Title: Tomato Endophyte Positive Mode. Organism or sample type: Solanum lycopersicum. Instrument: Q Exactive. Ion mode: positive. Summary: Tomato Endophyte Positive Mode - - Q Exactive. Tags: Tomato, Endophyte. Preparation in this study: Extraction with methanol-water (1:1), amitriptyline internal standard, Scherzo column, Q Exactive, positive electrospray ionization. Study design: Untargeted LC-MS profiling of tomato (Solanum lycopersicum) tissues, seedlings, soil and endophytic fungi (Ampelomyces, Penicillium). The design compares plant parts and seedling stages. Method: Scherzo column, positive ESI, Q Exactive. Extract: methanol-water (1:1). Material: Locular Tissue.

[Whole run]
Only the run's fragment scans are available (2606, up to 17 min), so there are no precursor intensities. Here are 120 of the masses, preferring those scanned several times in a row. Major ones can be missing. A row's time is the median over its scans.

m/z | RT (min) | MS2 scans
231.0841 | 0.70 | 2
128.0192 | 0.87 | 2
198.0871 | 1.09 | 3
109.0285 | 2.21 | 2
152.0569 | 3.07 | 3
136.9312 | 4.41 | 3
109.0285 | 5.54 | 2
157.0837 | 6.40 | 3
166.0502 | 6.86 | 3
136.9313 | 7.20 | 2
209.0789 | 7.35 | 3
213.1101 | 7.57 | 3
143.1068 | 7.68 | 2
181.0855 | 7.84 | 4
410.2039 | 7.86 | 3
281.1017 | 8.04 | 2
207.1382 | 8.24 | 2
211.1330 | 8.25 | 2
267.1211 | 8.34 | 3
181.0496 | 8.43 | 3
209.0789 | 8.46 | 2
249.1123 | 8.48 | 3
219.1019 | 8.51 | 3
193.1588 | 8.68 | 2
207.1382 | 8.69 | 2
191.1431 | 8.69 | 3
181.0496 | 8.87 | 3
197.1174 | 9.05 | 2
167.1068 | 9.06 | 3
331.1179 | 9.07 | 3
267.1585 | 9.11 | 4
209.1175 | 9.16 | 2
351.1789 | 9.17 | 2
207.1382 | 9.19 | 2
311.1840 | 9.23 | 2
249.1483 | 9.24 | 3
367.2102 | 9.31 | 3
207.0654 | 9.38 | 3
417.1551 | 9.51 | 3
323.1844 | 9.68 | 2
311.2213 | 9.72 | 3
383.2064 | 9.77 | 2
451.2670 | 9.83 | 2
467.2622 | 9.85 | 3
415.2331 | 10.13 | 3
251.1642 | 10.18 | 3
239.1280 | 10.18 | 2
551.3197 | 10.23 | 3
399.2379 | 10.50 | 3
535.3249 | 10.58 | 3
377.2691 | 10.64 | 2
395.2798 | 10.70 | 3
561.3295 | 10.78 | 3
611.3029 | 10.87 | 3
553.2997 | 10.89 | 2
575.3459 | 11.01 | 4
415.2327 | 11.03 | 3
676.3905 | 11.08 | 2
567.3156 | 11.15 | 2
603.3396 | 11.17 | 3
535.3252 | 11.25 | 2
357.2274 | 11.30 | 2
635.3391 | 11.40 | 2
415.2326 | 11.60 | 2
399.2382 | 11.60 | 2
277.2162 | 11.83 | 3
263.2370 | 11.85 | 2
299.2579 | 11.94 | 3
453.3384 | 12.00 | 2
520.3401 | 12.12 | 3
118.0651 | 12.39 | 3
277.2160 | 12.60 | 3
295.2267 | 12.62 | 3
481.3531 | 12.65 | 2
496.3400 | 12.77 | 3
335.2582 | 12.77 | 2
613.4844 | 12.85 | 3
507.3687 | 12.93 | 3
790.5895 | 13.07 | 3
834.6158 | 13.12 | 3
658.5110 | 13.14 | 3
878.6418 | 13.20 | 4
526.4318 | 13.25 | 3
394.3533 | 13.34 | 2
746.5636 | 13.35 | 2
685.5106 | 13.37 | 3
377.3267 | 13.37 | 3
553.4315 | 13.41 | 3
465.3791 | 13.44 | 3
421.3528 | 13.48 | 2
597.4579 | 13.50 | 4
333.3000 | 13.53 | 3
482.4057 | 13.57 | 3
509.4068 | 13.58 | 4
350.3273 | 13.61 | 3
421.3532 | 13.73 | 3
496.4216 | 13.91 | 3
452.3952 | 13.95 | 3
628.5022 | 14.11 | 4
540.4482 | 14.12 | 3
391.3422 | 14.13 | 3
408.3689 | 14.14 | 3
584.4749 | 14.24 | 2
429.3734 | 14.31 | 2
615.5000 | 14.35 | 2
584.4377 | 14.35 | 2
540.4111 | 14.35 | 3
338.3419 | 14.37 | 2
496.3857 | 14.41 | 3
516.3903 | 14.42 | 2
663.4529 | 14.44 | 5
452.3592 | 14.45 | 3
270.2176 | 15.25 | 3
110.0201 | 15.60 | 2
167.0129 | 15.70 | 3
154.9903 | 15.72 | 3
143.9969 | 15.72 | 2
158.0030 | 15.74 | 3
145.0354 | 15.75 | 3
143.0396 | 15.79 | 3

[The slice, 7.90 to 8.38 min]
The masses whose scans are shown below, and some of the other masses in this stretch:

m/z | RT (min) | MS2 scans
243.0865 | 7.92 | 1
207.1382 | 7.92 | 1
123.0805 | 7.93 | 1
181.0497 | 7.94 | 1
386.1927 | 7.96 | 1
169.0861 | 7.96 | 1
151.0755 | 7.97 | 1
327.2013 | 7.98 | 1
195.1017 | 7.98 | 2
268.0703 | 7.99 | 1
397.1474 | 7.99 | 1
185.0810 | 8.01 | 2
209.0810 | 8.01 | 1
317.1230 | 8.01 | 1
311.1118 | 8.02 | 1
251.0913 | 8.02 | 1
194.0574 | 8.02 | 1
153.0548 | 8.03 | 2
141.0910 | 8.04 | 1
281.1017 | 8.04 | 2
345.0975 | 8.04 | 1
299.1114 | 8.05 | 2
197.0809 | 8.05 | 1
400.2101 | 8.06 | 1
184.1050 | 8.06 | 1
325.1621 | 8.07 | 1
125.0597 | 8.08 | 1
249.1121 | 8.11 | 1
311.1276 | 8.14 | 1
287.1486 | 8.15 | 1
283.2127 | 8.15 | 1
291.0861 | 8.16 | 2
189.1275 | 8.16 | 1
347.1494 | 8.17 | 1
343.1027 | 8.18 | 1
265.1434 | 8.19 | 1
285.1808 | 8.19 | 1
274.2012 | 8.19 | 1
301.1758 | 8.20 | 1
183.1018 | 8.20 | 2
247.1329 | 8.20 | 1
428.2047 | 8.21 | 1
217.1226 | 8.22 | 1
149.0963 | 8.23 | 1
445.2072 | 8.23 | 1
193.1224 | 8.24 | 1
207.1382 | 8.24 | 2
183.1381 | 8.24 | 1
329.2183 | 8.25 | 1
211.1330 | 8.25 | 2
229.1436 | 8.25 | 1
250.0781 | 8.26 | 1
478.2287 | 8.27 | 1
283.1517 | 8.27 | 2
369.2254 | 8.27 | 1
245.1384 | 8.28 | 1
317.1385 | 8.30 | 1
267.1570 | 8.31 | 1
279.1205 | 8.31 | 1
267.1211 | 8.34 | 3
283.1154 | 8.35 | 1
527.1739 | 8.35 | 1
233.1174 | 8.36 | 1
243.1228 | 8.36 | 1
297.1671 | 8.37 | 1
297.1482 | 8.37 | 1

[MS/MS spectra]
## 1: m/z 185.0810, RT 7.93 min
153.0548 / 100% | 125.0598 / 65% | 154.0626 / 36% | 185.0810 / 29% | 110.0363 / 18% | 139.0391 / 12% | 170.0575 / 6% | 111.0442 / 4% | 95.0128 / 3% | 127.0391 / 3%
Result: C9H12O4, seen as [M+H]+. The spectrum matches 3,4,5-Trimethoxyphenol, COc1cc(O)cc(OC)c1OC (MSI level 2). Stereochemistry is not determined. Compound class: Phenols.
Peaks:
  185.0810 precursor
  154.0626 C8H10O3+•
  153.0548 C8H9O3+
  139.0391 C7H7O3+
  127.0391 C6H7O3+
  125.0598 C7H9O2+
  111.0442 C6H7O2+
  110.0363 C6H6O2+•
  95.0128 C5H3O2+

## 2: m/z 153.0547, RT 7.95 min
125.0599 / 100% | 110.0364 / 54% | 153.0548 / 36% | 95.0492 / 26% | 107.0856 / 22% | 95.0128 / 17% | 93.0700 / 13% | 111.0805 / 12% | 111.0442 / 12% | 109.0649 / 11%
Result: Ion formula C8H9O3+; adduct and structure open. May be an in-source fragment.
Peaks:
  153.0548 precursor
  125.0599 C7H9O2+
  111.0442 C6H7O2+
  110.0364 C6H6O2+•
  109.0649 C7H9O+
  95.0492 C6H7O+
  95.0128 C5H3O2+

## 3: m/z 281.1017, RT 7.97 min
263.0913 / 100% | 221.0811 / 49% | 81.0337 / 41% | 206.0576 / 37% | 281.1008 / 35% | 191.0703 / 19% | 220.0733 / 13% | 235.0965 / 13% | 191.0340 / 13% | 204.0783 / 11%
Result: Ion formula C14H17O6+; adduct and structure open.
Peaks:
  281.1008 precursor
  263.0913 C14H15O5+
  235.0965 C13H15O4+
  221.0811 C12H13O4+
  220.0733 C12H12O4+•
  206.0576 C11H10O4+•
  204.0783 C12H12O3+•
  191.0703 C11H11O3+
  191.0340 C10H7O4+
  81.0337 C5H5O+

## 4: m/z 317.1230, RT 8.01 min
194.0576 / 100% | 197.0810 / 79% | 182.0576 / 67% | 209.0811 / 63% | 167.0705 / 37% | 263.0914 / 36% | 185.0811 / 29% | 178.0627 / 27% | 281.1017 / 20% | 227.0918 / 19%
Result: Likely formula C14H20O8 ([M+H]+, ion C14H21O8+).
Peaks:
  281.1017 C14H17O6+
  263.0914 C14H15O5+
  227.0918 C11H15O5+
  209.0811 C11H13O4+
  197.0810 C10H13O4+
  194.0576 C10H10O4+•
  185.0811 C9H13O4+
  182.0576 C9H10O4+•
  178.0627 C10H10O3+•
  167.0705 C9H11O3+

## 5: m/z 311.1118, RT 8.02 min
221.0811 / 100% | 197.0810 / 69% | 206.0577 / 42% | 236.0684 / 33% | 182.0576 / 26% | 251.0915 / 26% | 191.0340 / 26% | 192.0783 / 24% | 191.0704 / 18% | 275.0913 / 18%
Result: Ion formula C15H19O7+; adduct and structure open.
Peaks:
  275.0913 C15H15O5+
  251.0915 C13H15O5+
  236.0684 C12H12O5+•
  221.0811 C12H13O4+
  206.0577 C11H10O4+•
  197.0810 C10H13O4+
  192.0783 C11H12O3+•
  191.0704 C11H11O3+
  191.0340 C10H7O4+
  182.0576 C9H10O4+•

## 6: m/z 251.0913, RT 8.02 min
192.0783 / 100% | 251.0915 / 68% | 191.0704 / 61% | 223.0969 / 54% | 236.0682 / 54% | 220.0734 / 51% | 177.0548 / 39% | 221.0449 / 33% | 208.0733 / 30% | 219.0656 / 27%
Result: Level 3: related to the [M+H-H2O]+ ion of 3,4,5-Trimethoxycinnamic acid, COc1cc(C=CC(=O)O)cc(OC)c1OC, with +CH2O (+30.0106 Da). 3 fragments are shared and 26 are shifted. That gives C13H15O5+. The scaffold is a hypothesis.
Peaks:
  251.0915 precursor
  236.0682 C12H12O5+•
  223.0969 C12H15O4+
  221.0449 C11H9O5+
  220.0734 C12H12O4+•
  219.0656 C12H11O4+
  208.0733 C11H12O4+•
  192.0783 C11H12O3+•
  191.0704 C11H11O3+
  177.0548 C10H9O3+

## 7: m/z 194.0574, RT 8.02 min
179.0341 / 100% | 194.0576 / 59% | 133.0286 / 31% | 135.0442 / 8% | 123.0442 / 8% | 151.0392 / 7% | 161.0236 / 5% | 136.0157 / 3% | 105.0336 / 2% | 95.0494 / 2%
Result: Likely calcium adduct ion: CaC4H14N2O4+.

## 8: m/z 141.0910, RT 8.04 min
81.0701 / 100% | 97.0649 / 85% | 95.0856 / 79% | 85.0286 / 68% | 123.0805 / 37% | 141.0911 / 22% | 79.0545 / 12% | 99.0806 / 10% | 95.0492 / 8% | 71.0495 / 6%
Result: Ion formula C8H13O2+; adduct and structure open.
Peaks:
  141.0911 precursor
  123.0805 C8H11O+
  99.0806 C6H11O+
  97.0649 C6H9O+
  95.0856 C7H11+
  95.0492 C6H7O+
  85.0286 C4H5O2+
  81.0701 C6H9+
  79.0545 C6H7+
  71.0495 C4H7O+
Structure candidates, most likely first:
  3-(oxan-2-yl)propanoic acid, O=C(O)CCC1CCCCO1 as [M+H-H2O]+ (0.11)
  Dimedone, CC1(C)CC(=O)CC(=O)C1 as [M+H]+ (0.10)
  5-(1-hydroxy-2-methylpropyl)oxolan-2-one, CC(C)C(O)C1CCC(=O)O1 as [M+H-H2O]+ (0.06)
  none of these (0.73)

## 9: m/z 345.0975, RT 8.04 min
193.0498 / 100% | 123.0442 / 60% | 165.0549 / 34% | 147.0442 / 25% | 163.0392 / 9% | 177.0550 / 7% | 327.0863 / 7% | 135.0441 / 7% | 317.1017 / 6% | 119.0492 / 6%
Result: Ion formula C18H17O7+; adduct and structure open.
Peaks:
  327.0863 C18H15O6+
  317.1017 C17H17O6+
  193.0498 C10H9O4+
  177.0550 C10H9O3+
  165.0549 C9H9O3+
  163.0392 C9H7O3+
  147.0442 C9H7O2+
  135.0441 C8H7O2+
  123.0442 C7H7O2+
  119.0492 C8H7O+

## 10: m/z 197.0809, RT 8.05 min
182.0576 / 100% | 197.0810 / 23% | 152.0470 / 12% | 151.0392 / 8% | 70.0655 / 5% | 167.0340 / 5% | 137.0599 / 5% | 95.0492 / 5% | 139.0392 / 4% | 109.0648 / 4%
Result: Ion formula C10H13O4+; adduct and structure open.
Peaks:
  197.0810 precursor
  182.0576 C9H10O4+•
  167.0340 C8H7O4+
  152.0470 C8H8O3+•
  151.0392 C8H7O3+
  139.0392 C7H7O3+
  137.0599 C8H9O2+
  95.0492 C6H7O+

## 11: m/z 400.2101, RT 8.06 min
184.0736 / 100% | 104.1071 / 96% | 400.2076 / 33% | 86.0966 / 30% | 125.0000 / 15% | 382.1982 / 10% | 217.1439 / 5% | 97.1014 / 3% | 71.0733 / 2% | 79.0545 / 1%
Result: Tentatively the lipid LPC 8:0;O (C16H34NO8P, [M+H]+).
Peaks:
  400.2076 precursor
  382.1982 C16H33NO7P+
  217.1439 C11H21O4+
  184.0736 C5H15NO4P+
  125.0000 C2H6O4P+
  104.1071 C5H14NO+
  86.0966 C5H12N+

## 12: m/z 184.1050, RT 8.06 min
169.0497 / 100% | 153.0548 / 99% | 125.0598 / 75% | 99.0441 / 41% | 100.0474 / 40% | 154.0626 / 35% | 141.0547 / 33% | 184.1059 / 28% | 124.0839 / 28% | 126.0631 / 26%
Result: Ion formula C10H15O3+; adduct and structure open. What was isolated is the M+1 isotope of that ion.

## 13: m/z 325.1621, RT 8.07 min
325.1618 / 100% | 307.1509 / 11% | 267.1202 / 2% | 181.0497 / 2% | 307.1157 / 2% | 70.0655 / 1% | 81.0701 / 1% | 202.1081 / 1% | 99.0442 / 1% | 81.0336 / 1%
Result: Losses from the precursor: H2O to 307.1509. Small ions: 99.0442 C5H7O2+, 81.0701 C6H9+, 81.0336 C5H5O+, 70.0655 C4H8N+.

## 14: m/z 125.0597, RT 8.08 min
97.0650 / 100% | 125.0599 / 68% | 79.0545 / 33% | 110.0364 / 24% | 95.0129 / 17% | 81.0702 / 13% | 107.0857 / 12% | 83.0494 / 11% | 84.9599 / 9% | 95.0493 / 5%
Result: Ion formula C7H9O2+; adduct and structure open. Likely class: Phenols.
Peaks:
  125.0599 precursor
  110.0364 C6H6O2+•
  97.0650 C6H9O+
  95.0493 C6H7O+
  95.0129 C5H3O2+
  83.0494 C5H7O+
  81.0702 C6H9+
  79.0545 C6H7+

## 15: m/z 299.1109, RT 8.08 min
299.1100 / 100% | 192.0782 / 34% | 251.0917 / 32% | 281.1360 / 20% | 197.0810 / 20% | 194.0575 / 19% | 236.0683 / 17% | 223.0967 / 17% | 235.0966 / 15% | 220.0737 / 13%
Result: Appears at about the same time as scan 4, and together they fit one molecule, C14H20O8, as [M+H]+ there and [M+H-H2O]+ here. Going by this scan only: No annotation.

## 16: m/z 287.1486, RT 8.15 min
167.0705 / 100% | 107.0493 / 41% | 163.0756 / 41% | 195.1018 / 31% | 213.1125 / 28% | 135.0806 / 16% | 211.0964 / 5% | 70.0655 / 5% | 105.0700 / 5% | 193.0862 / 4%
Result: [M+H]+ of C14H22O6; a weak lead is COc1cc(CCCO)cc(OC)c1OC(CO)CO or something close to it.
Peaks:
  213.1125 C11H17O4+
  211.0964 C11H15O4+
  195.1018 C11H15O3+
  193.0862 C11H13O3+
  167.0705 C9H11O3+
  135.0806 C9H11O+
  107.0493 C7H7O+
  105.0700 C8H9+
Structure candidates for C14H22O6 [M+H]+, most likely first:
  COc1cc(CCCO)cc(OC)c1OC(CO)CO (0.37)
  none of these (0.63)

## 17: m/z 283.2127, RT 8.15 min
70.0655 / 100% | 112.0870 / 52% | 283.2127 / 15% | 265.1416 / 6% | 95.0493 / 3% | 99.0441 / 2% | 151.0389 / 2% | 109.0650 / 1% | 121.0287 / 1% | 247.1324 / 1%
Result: Tentative formulas, best first: C14H27N4O2+, score 0.69. The first would be C14H26N4O2 as [M+H]+. If C14H27N4O2+: peaks explained: 112.0870 C5H10N3+, 70.0655 C4H8N+.

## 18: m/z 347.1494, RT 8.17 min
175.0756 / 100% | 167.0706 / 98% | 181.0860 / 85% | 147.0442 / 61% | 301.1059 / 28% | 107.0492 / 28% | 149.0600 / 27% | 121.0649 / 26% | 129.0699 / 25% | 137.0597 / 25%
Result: Ion formula C19H23O6+; adduct and structure open.
Peaks:
  181.0860 C10H13O3+
  175.0756 C11H11O2+
  167.0706 C9H11O3+
  149.0600 C9H9O2+
  147.0442 C9H7O2+
  137.0597 C8H9O2+
  129.0699 C10H9+
  121.0649 C8H9O+
  107.0492 C7H7O+

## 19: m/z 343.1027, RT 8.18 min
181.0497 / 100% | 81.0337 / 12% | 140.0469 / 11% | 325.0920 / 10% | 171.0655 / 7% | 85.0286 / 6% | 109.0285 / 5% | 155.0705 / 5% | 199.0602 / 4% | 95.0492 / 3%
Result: [M+H-H2O]+ of C15H20O10; a weak lead is COc1cc(C(=O)OCC2OC(O)C(O)C(O)C2O)cc(OC)c1O or something close to it. Likely class: Tannins.
Peaks:
  325.0920 C15H17O8+
  181.0497 C9H9O4+
  171.0655 C8H11O4+
  155.0705 C8H11O3+
  140.0469 C7H8O3+•
  109.0285 C6H5O2+
  85.0286 C4H5O2+
  81.0337 C5H5O+

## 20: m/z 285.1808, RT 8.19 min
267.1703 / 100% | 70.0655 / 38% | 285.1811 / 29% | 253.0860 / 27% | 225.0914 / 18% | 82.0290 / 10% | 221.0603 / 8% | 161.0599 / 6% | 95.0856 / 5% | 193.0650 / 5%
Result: Ion formula C14H25N2O4+; adduct and structure open.
Peaks:
  285.1811 precursor
  267.1703 C14H23N2O3+
  95.0856 C7H11+
  82.0290 C4H4NO+
  70.0655 C4H8N+

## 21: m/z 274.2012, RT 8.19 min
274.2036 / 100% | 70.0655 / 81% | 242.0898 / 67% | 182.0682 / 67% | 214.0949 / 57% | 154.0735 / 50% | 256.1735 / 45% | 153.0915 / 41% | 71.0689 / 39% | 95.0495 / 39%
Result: Small ions: 70.0655 C4H8N+.

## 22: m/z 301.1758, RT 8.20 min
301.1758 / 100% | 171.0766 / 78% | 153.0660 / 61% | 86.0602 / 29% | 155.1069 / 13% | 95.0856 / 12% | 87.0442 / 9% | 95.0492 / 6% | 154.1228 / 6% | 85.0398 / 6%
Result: Level 4: C14H24N2O5 | [M+H]+.
Peaks:
  301.1758 precursor
  171.0766 C7H11N2O3+
  155.1069 C9H15O2+
  154.1228 C9H16NO+
  153.0660 C7H9N2O2+
  95.0856 C7H11+
  95.0492 C6H7O+
  87.0442 C4H7O2+
  86.0602 C4H8NO+
  85.0398 C3H5N2O+

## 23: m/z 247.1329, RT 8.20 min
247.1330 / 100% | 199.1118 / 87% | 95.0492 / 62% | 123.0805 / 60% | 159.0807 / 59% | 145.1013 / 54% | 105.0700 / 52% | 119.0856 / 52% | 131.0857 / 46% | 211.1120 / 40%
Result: Ion formula C15H19O3+; adduct and structure open.
Peaks:
  247.1330 precursor
  211.1120 C15H15O+
  199.1118 C14H15O+
  159.0807 C11H11O+
  145.1013 C11H13+
  131.0857 C10H11+
  123.0805 C8H11O+
  119.0856 C9H11+
  105.0700 C8H9+
  95.0492 C6H7O+

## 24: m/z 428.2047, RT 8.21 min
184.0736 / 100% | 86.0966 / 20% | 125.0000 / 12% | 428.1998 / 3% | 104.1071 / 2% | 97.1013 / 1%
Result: Likely the lipid LPC 9:1;O2 (C17H34NO9P, [M+H]+).
Peaks:
  184.0736 C5H15NO4P+
  125.0000 C2H6O4P+
  86.0966 C5H12N+

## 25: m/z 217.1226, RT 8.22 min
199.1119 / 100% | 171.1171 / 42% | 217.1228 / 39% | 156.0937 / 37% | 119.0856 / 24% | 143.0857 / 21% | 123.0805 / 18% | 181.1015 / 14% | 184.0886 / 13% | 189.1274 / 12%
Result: Ion formula C14H17O2+; adduct and structure open.
Peaks:
  217.1228 precursor
  199.1119 C14H15O+
  189.1274 C13H17O+
  184.0886 C13H12O+•
  181.1015 C14H13+
  171.1171 C13H15+
  156.0937 C12H12+•
  143.0857 C11H11+
  123.0805 C8H11O+
  119.0856 C9H11+

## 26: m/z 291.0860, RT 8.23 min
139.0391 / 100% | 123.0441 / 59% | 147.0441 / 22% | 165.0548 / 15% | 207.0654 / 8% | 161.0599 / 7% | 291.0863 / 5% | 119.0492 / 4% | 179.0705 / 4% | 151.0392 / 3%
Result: C15H14O6, seen as [M+H]+. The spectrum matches epicatechin, Oc1cc(O)c2c(c1)OC(c1ccc(O)c(O)c1)C(O)C2 (MSI level 2). The isomer 3`,4,4`,5,7-Pentahydroxyflavan (Oc1cc(O)c2c(c1)OC(c1ccc(O)c(O)c1)CC2O) fits about as well. (Flavonoids).
Peaks:
  291.0863 precursor
  207.0654 C11H11O4+
  179.0705 C10H11O3+
  165.0548 C9H9O3+
  161.0599 C10H9O2+
  151.0392 C8H7O3+
  147.0441 C9H7O2+
  139.0391 C7H7O3+
  123.0441 C7H7O2+
  119.0492 C8H7O+

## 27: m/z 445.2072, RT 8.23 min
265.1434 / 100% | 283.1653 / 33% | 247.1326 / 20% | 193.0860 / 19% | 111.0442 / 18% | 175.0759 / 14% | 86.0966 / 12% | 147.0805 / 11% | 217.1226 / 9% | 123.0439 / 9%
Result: Losses from the precursor: C6H12O6 to 265.1434. Small ions: 111.0442 C6H7O2+, 86.0966 C5H12N+.

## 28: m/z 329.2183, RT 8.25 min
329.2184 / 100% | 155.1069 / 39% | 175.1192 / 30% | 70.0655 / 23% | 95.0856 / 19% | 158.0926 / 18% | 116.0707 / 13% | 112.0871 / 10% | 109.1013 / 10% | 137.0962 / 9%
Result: Likely formula C15H28N4O4 ([M+H]+, ion C15H29N4O4+). Likely class: Carboxylic acids and derivatives.
Peaks:
  329.2184 precursor
  175.1192 C6H15N4O2+
  158.0926 C6H12N3O2+
  155.1069 C9H15O2+
  137.0962 C9H13O+
  116.0707 C5H10NO2+
  112.0871 C5H10N3+
  109.1013 C8H13+
  95.0856 C7H11+
  70.0655 C4H8N+

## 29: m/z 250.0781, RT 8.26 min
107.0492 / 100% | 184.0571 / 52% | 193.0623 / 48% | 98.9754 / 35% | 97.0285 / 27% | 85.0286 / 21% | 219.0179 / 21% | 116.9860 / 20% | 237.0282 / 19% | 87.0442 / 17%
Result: Small ions: 97.0285 C5H5O2+, 87.0442 C4H7O2+, 85.0286 C4H5O2+.

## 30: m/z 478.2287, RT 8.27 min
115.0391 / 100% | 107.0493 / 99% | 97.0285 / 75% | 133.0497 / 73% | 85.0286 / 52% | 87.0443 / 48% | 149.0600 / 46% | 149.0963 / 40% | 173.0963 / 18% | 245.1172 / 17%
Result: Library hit: CC(CCc1ccc(O)cc1)OC1OC(COC2OCC(O)(CO)C2O)C(O)C(O)C1O; C21H32O11; [M+NH4]+. Isomers are not excluded. Compound class: Lipids and lipid-like molecules / Fatty Acyls.
Peaks:
  245.1172 C15H17O3+
  173.0963 C12H13O+
  149.0963 C10H13O+
  149.0600 C9H9O2+
  133.0497 C5H9O4+
  115.0391 C5H7O3+
  107.0493 C7H7O+
  97.0285 C5H5O2+
  87.0443 C4H7O2+
  85.0286 C4H5O2+

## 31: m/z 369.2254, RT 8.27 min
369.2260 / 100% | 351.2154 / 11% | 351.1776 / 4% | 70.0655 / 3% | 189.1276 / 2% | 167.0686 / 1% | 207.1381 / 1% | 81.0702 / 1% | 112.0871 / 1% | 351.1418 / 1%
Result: Losses from the precursor: H2O to 351.2154. Small ions: 112.0871 C5H10N3+, 81.0702 C6H9+, 70.0655 C4H8N+.

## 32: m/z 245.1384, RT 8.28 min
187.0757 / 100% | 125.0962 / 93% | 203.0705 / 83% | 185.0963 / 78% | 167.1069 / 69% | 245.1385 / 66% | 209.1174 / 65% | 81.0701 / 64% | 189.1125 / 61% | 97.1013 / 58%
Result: Best ion formula, uncertain: C12H21O5+.
Peaks:
  245.1385 precursor
  209.1174 C12H17O3+
  189.1125 C9H17O4+
  167.1069 C10H15O2+
  125.0962 C8H13O+
  97.1013 C7H13+
  81.0701 C6H9+

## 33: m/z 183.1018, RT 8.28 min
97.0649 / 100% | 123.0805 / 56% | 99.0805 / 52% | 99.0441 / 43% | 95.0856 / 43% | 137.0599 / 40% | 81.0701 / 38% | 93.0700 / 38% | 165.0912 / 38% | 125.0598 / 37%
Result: Ion formula C10H15O3+; adduct and structure open.
Peaks:
  165.0912 C10H13O2+
  137.0599 C8H9O2+
  125.0598 C7H9O2+
  123.0805 C8H11O+
  99.0805 C6H11O+
  99.0441 C5H7O2+
  97.0649 C6H9O+
  95.0856 C7H11+
  93.0700 C7H9+
  81.0701 C6H9+

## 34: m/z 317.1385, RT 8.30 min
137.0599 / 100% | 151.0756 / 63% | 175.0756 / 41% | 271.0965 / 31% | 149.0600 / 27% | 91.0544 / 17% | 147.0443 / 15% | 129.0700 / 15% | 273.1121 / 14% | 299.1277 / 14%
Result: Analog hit: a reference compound | CC(=O)OC1CCC(C)C2(C)C(OC(C)=O)c3c(C)coc3C(=O)C12 | [M+H-H2O]+ | delta -14.0157 | -CH2. 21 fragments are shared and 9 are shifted. Ion formula C18H21O5+. Treat the relationship as a lead only.
Peaks:
  299.1277 C18H19O4+
  273.1121 C16H17O4+
  271.0965 C16H15O4+
  175.0756 C11H11O2+
  151.0756 C9H11O2+
  149.0600 C9H9O2+
  147.0443 C9H7O2+
  137.0599 C8H9O2+
  129.0700 C10H9+
  91.0544 C7H7+

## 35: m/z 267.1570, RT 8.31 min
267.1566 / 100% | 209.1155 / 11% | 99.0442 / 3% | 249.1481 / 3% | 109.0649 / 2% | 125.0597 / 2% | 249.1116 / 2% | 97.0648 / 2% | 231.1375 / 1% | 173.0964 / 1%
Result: Best ion formula, uncertain: C13H24NaO4+. The call may need more than this one scan.
Peaks:
  267.1566 precursor
  209.1155 C10H18NaO3+
  125.0597 C7H9O2+
  109.0649 C7H9O+
  99.0442 C5H7O2+
  97.0648 C6H9O+

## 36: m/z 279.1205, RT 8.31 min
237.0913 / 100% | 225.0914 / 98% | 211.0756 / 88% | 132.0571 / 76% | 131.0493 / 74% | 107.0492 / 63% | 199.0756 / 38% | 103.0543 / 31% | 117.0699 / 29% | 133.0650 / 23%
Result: Small ions: 117.0699 C9H9+, 107.0492 C7H7O+, 103.0543 C8H7+.

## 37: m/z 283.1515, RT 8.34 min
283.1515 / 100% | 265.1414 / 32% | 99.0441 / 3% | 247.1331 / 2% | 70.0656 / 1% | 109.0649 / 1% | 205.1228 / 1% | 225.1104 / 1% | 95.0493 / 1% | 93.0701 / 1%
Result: Likely formula C13H24O5 ([M+Na]+, ion C13H24NaO5+).
Peaks:
  283.1515 precursor
  265.1414 C13H22NaO4+
  99.0441 C5H7O2+

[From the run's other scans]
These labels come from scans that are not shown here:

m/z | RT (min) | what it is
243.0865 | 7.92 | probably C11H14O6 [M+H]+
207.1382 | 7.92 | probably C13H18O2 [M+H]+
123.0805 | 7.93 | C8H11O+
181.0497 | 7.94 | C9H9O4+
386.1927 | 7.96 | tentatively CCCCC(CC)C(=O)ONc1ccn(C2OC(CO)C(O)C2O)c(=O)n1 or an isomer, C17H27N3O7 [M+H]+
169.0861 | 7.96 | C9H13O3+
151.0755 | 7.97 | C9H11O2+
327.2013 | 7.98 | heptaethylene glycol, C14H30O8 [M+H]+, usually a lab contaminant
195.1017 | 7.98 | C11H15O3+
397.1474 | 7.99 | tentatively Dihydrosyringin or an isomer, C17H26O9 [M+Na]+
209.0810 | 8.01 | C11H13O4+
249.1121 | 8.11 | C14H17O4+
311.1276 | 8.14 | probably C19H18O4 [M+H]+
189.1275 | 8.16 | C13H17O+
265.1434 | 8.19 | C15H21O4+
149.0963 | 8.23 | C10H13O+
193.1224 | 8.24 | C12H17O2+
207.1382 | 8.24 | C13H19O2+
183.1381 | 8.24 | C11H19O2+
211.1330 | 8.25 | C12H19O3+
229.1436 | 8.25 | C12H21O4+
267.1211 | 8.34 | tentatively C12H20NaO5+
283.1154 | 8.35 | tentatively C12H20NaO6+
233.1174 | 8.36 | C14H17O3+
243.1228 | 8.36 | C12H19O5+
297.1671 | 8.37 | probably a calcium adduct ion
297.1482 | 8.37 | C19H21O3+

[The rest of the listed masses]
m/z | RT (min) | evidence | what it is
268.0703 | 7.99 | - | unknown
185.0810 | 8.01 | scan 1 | putatively 3,4,5-Trimethoxyphenol, C9H12O4 [M+H]+
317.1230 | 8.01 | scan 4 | probably C14H20O8 [M+H]+
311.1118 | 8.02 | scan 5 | C15H19O7+
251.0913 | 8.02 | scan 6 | C13H15O5+
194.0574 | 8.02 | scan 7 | probably a calcium adduct ion
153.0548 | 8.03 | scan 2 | C8H9O3+
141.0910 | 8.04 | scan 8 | C8H13O2+
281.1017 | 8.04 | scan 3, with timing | probably [M+H-2H2O]+ of the molecule that gives 317.1230 (C14H20O8)
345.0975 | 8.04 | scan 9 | C18H17O7+
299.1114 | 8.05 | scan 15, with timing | probably [M+H-H2O]+ of the molecule that gives 317.1230 (C14H20O8)
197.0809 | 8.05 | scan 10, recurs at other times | C10H13O4+ (perhaps background, or a peak's tail)
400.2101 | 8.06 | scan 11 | tentatively LPC 8:0;O, C16H34NO8P [M+H]+
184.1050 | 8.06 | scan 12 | perhaps an isotope peak of C10H15O3+
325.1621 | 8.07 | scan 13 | unknown
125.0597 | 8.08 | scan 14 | C7H9O2+
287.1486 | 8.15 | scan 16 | tentatively COc1cc(CCCO)cc(OC)c1OC(CO)CO or an isomer, C14H22O6 [M+H]+
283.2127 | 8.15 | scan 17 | unknown
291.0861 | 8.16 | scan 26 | putatively epicatechin or an isomer, C15H14O6 [M+H]+
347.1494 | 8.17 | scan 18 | C19H23O6+
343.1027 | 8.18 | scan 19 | tentatively COc1cc(C(=O)OCC2OC(O)C(O)C(O)C2O)cc(OC)c1O or an isomer, C15H20O10 [M+H-H2O]+
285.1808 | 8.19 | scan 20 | C14H25N2O4+
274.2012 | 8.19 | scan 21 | unknown
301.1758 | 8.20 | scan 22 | probably C14H24N2O5 [M+H]+
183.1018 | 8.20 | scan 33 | C10H15O3+
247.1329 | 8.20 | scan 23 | C15H19O3+
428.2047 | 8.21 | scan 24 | likely LPC 9:1;O2, C17H34NO9P [M+H]+
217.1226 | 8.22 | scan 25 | C14H17O2+
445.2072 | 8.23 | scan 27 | unknown
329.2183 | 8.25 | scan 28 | probably C15H28N4O4 [M+H]+
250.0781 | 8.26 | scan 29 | unknown
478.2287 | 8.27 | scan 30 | putatively CC(CCc1ccc(O)cc1)OC1OC(COC2OCC(O)(CO)C2O)C(O)C(O)C1O or an isomer, C21H32O11 [M+NH4]+
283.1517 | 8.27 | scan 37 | probably C13H24O5 [M+Na]+
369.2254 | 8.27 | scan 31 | unknown
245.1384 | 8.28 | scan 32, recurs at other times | tentatively C12H21O5+ (perhaps background, or a peak's tail)
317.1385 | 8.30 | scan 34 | C18H21O5+
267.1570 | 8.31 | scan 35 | tentatively C13H24NaO4+
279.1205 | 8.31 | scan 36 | unknown
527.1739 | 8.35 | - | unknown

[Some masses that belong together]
- At 8.01 min, 3 masses probably come from one molecule, C14H20O8: 317.1230 [M+H]+, 299.1114 [M+H-H2O]+ and 281.1017 [M+H-2H2O]+.